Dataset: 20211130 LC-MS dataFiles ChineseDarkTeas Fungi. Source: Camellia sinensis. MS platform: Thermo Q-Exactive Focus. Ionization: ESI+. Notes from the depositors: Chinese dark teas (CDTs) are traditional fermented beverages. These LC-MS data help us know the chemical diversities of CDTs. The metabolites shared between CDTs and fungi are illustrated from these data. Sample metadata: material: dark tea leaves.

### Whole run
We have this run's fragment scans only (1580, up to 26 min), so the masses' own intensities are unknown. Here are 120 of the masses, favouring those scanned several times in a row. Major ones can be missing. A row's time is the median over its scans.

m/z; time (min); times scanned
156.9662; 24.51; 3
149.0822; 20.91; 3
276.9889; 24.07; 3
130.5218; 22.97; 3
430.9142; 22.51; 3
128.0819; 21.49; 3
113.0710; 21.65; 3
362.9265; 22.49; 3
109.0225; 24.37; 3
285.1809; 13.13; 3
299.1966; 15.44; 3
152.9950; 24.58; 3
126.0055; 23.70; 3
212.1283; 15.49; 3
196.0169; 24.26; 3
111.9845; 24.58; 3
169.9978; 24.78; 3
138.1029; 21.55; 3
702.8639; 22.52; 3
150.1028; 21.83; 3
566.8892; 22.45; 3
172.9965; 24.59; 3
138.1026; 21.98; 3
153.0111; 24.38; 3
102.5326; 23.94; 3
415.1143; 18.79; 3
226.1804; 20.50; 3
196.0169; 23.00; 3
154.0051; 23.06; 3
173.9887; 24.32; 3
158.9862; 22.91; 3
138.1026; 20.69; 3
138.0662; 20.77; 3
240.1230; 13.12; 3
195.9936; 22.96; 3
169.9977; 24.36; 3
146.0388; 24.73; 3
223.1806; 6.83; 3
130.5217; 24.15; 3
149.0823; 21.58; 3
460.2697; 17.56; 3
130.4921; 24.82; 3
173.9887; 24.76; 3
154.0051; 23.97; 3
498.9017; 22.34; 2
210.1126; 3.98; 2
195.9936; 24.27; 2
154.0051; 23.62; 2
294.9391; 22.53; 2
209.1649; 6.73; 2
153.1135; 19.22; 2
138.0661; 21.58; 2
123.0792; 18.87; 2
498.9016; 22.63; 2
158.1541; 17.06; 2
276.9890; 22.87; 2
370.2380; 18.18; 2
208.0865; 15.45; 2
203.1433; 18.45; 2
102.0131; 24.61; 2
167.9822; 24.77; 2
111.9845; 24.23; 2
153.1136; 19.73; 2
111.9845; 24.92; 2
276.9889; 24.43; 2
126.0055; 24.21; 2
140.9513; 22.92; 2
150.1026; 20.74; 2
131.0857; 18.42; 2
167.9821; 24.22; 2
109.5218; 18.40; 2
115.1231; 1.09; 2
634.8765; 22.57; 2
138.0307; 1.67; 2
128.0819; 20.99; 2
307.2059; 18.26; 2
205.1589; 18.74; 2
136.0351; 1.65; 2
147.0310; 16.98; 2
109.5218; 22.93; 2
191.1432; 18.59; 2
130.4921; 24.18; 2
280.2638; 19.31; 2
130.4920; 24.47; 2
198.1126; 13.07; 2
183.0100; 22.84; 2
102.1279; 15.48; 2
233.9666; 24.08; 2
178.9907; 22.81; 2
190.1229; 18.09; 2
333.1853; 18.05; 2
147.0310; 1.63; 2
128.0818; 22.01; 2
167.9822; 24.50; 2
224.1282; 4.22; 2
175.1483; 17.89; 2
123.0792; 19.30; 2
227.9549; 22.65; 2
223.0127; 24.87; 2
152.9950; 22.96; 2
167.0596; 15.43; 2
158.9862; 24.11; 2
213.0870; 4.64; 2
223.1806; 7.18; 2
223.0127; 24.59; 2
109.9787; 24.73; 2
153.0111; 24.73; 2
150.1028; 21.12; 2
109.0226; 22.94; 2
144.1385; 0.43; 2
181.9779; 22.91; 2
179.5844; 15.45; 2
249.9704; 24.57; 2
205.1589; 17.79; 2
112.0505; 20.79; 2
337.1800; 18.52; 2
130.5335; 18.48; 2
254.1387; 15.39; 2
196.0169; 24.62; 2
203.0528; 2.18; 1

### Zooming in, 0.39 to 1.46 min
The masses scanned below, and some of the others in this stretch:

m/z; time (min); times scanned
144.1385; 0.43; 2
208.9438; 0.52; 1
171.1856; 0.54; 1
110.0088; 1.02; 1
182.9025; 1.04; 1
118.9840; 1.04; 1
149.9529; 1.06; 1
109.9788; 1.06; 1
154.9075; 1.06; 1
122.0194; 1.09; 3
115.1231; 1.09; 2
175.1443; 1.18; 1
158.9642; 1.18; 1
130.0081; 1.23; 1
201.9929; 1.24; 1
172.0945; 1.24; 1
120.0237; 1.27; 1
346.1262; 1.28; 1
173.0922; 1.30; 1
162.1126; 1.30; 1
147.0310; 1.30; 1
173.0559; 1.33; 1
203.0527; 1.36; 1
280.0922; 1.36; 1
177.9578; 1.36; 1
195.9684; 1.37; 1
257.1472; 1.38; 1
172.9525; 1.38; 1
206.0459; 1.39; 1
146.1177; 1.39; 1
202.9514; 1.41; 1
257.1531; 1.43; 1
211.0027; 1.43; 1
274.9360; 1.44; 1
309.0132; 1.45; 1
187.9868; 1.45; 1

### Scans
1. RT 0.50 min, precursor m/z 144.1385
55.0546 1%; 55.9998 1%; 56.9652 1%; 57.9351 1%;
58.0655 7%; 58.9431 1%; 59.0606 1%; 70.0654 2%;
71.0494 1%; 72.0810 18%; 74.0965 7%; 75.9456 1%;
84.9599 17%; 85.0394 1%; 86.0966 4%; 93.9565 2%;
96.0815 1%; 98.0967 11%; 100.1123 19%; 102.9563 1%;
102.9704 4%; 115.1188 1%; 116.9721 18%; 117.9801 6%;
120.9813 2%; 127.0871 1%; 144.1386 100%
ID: Composition C8H18NO+; not identified further. Confidence 0.91.
Assigned peaks: m/z 55.0546 C4H7+; m/z 58.0655 C3H8N+; m/z 70.0654 C4H8N+; m/z 72.0810 C4H10N+; m/z 74.0965 C4H12N+; m/z 86.0966 C5H12N+; m/z 96.0815 C6H10N+; m/z 98.0967 C6H12N+; m/z 100.1123 C6H14N+; m/z 144.1386 C8H18NO+ (precursor)

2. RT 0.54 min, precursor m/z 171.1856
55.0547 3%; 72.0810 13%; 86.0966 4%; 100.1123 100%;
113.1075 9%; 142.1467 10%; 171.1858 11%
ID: Composition C10H23N2+; not identified further. Confidence 1.00.
Assigned peaks: m/z 72.0810 C4H10N+; m/z 86.0966 C5H12N+; m/z 100.1123 C6H14N+; m/z 113.1075 C6H13N2+; m/z 171.1858 C10H23N2+ (precursor)

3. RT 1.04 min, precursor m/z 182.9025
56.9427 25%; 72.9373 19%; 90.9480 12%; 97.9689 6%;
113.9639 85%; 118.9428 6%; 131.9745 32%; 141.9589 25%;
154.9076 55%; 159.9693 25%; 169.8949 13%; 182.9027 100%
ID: Reads as inorganic or metal-containing ion. Confidence 0.80.

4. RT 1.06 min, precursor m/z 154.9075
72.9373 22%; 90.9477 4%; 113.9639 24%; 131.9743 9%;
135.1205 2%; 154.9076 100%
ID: Reads as inorganic or metal-containing ion. Confidence 0.80.

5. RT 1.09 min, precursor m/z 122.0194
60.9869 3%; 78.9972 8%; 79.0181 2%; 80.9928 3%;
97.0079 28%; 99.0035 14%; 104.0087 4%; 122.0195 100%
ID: Neutral losses: H2O to 104.0087. No confident formula. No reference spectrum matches.

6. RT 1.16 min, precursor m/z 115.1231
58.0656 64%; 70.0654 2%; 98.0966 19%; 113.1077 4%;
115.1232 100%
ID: Composition C6H15N2+; not identified further. Confidence 1.00.
Assigned peaks: m/z 58.0656 C3H8N+; m/z 98.0966 C6H12N+; m/z 115.1232 C6H15N2+ (precursor)

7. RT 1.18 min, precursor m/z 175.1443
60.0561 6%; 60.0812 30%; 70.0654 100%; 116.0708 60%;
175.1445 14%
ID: Composition C8H19N2O2+; not identified further. Confidence 1.00.
Assigned peaks: m/z 60.0812 C3H10N+; m/z 70.0654 C4H8N+; m/z 116.0708 C5H10NO2+; m/z 175.1445 C8H19N2O2+ (precursor)

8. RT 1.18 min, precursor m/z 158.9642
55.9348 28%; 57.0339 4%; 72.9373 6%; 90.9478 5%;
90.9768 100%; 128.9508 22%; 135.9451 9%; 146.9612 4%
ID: Reads as salt cluster ion. Confidence 0.80.

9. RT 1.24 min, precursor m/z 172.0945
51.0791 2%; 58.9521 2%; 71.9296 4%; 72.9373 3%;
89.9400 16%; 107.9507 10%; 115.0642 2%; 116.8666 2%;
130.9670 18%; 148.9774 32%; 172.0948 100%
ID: Reads as inorganic or metal-containing ion. Confidence 0.80.

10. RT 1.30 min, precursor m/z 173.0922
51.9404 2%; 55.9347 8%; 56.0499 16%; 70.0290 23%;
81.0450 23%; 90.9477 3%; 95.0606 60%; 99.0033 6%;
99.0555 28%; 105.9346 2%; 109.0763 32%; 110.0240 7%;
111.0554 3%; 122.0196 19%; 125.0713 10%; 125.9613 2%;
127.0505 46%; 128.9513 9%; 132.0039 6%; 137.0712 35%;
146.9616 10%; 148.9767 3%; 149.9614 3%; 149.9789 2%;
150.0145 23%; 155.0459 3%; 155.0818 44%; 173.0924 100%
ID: [M+H]+ of C7H12N2O3; best candidate, uncertain: 4-(1H-imidazol-5-yl)butane-1,2,3-triol, OCC(O)C(O)Cc1cnc[nH]1. Confidence 0.70.
Chance of each structure for C7H12N2O3 [M+H]+: 0.70 4-(1H-imidazol-5-yl)butane-1,2,3-triol, OCC(O)C(O)Cc1cnc[nH]1; 0.03 1-(2-methyl-1H-imidazol-5-yl)propane-1,2,3-triol, Cc1ncc(C(O)C(O)CO)[nH]1; 0.27 none of these
Assigned peaks: m/z 56.0499 C3H6N+; m/z 70.0290 C3H4NO+; m/z 81.0450 C4H5N2+; m/z 95.0606 C5H7N2+; m/z 99.0555 C4H7N2O+; m/z 109.0763 C6H9N2+; m/z 110.0240 C5H4NO2+; m/z 111.0554 C5H7N2O+; m/z 125.0713 C6H9N2O+; m/z 127.0505 C5H7N2O2+; m/z 137.0712 C7H9N2O+; m/z 155.0818 C7H11N2O2+; m/z 173.0924 C7H13N2O3+ (precursor)

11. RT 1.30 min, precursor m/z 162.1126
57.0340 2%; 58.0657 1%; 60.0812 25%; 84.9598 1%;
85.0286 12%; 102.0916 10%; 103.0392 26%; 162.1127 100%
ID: Composition C7H16NO3+; not identified further. Confidence 1.00. Class: Organonitrogen compounds.
Assigned peaks: m/z 57.0340 C3H5O+; m/z 60.0812 C3H10N+; m/z 85.0286 C4H5O2+; m/z 102.0916 C5H12NO+; m/z 103.0392 C4H7O3+; m/z 162.1127 C7H16NO3+ (precursor)

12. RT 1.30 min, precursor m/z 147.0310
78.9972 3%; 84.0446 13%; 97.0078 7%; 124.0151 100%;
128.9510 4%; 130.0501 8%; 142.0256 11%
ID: Low-mass fragments fit 84.0446 C4H6NO+. No confident formula. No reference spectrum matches.

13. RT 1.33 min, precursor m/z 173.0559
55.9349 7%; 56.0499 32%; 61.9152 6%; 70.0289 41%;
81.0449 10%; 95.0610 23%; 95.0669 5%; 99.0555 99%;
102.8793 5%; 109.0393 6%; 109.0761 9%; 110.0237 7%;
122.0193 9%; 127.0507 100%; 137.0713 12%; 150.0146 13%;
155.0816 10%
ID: Ion C6H9N2O4+, likely [M+H]+ of C6H8N2O4; structure open. Confidence 0.88.
Assigned peaks: m/z 56.0499 C3H6N+; m/z 70.0289 C3H4NO+; m/z 81.0449 C4H5N2+; m/z 95.0610 C5H7N2+; m/z 99.0555 C4H7N2O+; m/z 109.0393 C5H5N2O+; m/z 110.0237 C5H4NO2+; m/z 127.0507 C5H7N2O2+

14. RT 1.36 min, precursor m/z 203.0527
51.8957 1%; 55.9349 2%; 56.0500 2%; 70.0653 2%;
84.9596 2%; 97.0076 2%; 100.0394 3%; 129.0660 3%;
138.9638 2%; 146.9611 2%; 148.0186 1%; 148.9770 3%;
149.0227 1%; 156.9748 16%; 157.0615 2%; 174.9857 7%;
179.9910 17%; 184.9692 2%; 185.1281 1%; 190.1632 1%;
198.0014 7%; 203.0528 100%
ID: Low-mass fragments fit 157.0615 C6H9N2O3+, 129.0660 C5H9N2O2+, 100.0394 C4H6NO2+, 56.0500 C3H6N+. No confident formula. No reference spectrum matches.

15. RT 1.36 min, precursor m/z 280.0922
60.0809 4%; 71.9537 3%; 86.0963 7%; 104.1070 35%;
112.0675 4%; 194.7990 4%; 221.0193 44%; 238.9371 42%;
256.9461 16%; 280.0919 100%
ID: Best structure, with high confidence: Glycero-3-phosphocholine, C[N+](C)(C)CCOP(=O)([O-])OCC(O)CO (C8H20NO6P, [M+Na]+). Confidence 0.92. Class: Glycerophospholipids.
Chance of each structure for C8H20NO6P [M+Na]+: 0.92 Glycero-3-phosphocholine, C[N+](C)(C)CCOP(=O)([O-])OCC(O)CO; 0.08 none of these
Assigned peaks: m/z 60.0809 C3H10N+ protonated trimethylamine; m/z 86.0963 C5H12N+; m/z 104.1070 C5H14NO+ choline; m/z 221.0193 C5H11NaO6P+ (*CCOP(=O)([O-])OCC(O)CO); m/z 280.0919 C8H20NNaO6P+ (precursor)

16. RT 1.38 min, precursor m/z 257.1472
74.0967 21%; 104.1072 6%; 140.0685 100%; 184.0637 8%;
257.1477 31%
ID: Composition C10H22N2NaO4+; not identified further. Confidence 0.97.
Assigned peaks: m/z 74.0967 C4H12N+; m/z 104.1072 C5H14NO+; m/z 140.0685 C5H11NNaO2+; m/z 257.1477 C10H22N2NaO4+ (precursor)

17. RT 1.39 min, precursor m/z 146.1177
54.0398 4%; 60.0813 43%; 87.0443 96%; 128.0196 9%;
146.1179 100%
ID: Composition C7H16NO2+; not identified further. Confidence 1.00.
Assigned peaks: m/z 60.0813 C3H10N+; m/z 87.0443 C4H7O2+; m/z 146.1179 C7H16NO2+ (precursor)

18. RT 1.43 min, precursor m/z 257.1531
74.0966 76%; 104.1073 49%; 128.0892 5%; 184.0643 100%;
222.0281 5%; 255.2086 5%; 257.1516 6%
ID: Low-mass fragments fit 104.1073 C5H14NO+, 74.0966 C4H12N+. Possible markers: 104.1073 (choline). No confident formula. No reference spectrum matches.

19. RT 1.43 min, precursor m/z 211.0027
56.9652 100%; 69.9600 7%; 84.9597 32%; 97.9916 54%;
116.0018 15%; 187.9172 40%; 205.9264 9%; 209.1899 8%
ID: Probably not a sample metabolite as such: calcium adduct ion, CaC6H7N2O4+. Confidence 0.56.

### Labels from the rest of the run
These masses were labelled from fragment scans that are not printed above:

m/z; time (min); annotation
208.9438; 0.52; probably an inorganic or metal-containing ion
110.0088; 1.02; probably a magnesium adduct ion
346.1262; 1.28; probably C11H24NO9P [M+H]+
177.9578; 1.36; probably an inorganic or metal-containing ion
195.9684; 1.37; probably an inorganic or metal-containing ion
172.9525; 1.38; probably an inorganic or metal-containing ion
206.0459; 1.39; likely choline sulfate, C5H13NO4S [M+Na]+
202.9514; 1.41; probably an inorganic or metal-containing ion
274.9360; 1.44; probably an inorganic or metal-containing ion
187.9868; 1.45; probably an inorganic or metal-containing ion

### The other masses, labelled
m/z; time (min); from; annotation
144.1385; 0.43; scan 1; C8H18NO+
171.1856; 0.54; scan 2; C10H23N2+
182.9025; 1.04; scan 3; probably an inorganic or metal-containing ion
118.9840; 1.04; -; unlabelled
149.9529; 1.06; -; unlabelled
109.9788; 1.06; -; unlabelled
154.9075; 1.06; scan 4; probably an inorganic or metal-containing ion
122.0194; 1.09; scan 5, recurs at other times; unlabelled (perhaps background, or a peak's tail)
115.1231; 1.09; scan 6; C6H15N2+
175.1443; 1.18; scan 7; C8H19N2O2+
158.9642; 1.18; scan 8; probably a salt cluster ion
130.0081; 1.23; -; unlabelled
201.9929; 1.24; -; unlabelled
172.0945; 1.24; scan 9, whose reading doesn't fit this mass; unlabelled
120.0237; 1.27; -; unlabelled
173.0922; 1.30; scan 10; tentatively 4-(1H-imidazol-5-yl)butane-1,2,3-triol, C7H12N2O3 [M+H]+
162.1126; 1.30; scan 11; C7H16NO3+
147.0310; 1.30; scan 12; unlabelled
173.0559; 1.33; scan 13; probably C6H8N2O4 [M+H]+
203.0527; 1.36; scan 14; unlabelled
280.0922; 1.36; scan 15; Glycero-3-phosphocholine, C8H20NO6P [M+Na]+
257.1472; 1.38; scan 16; C10H22N2NaO4+
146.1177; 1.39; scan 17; C7H16NO2+
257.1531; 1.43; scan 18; unlabelled
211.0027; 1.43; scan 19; probably a calcium adduct ion
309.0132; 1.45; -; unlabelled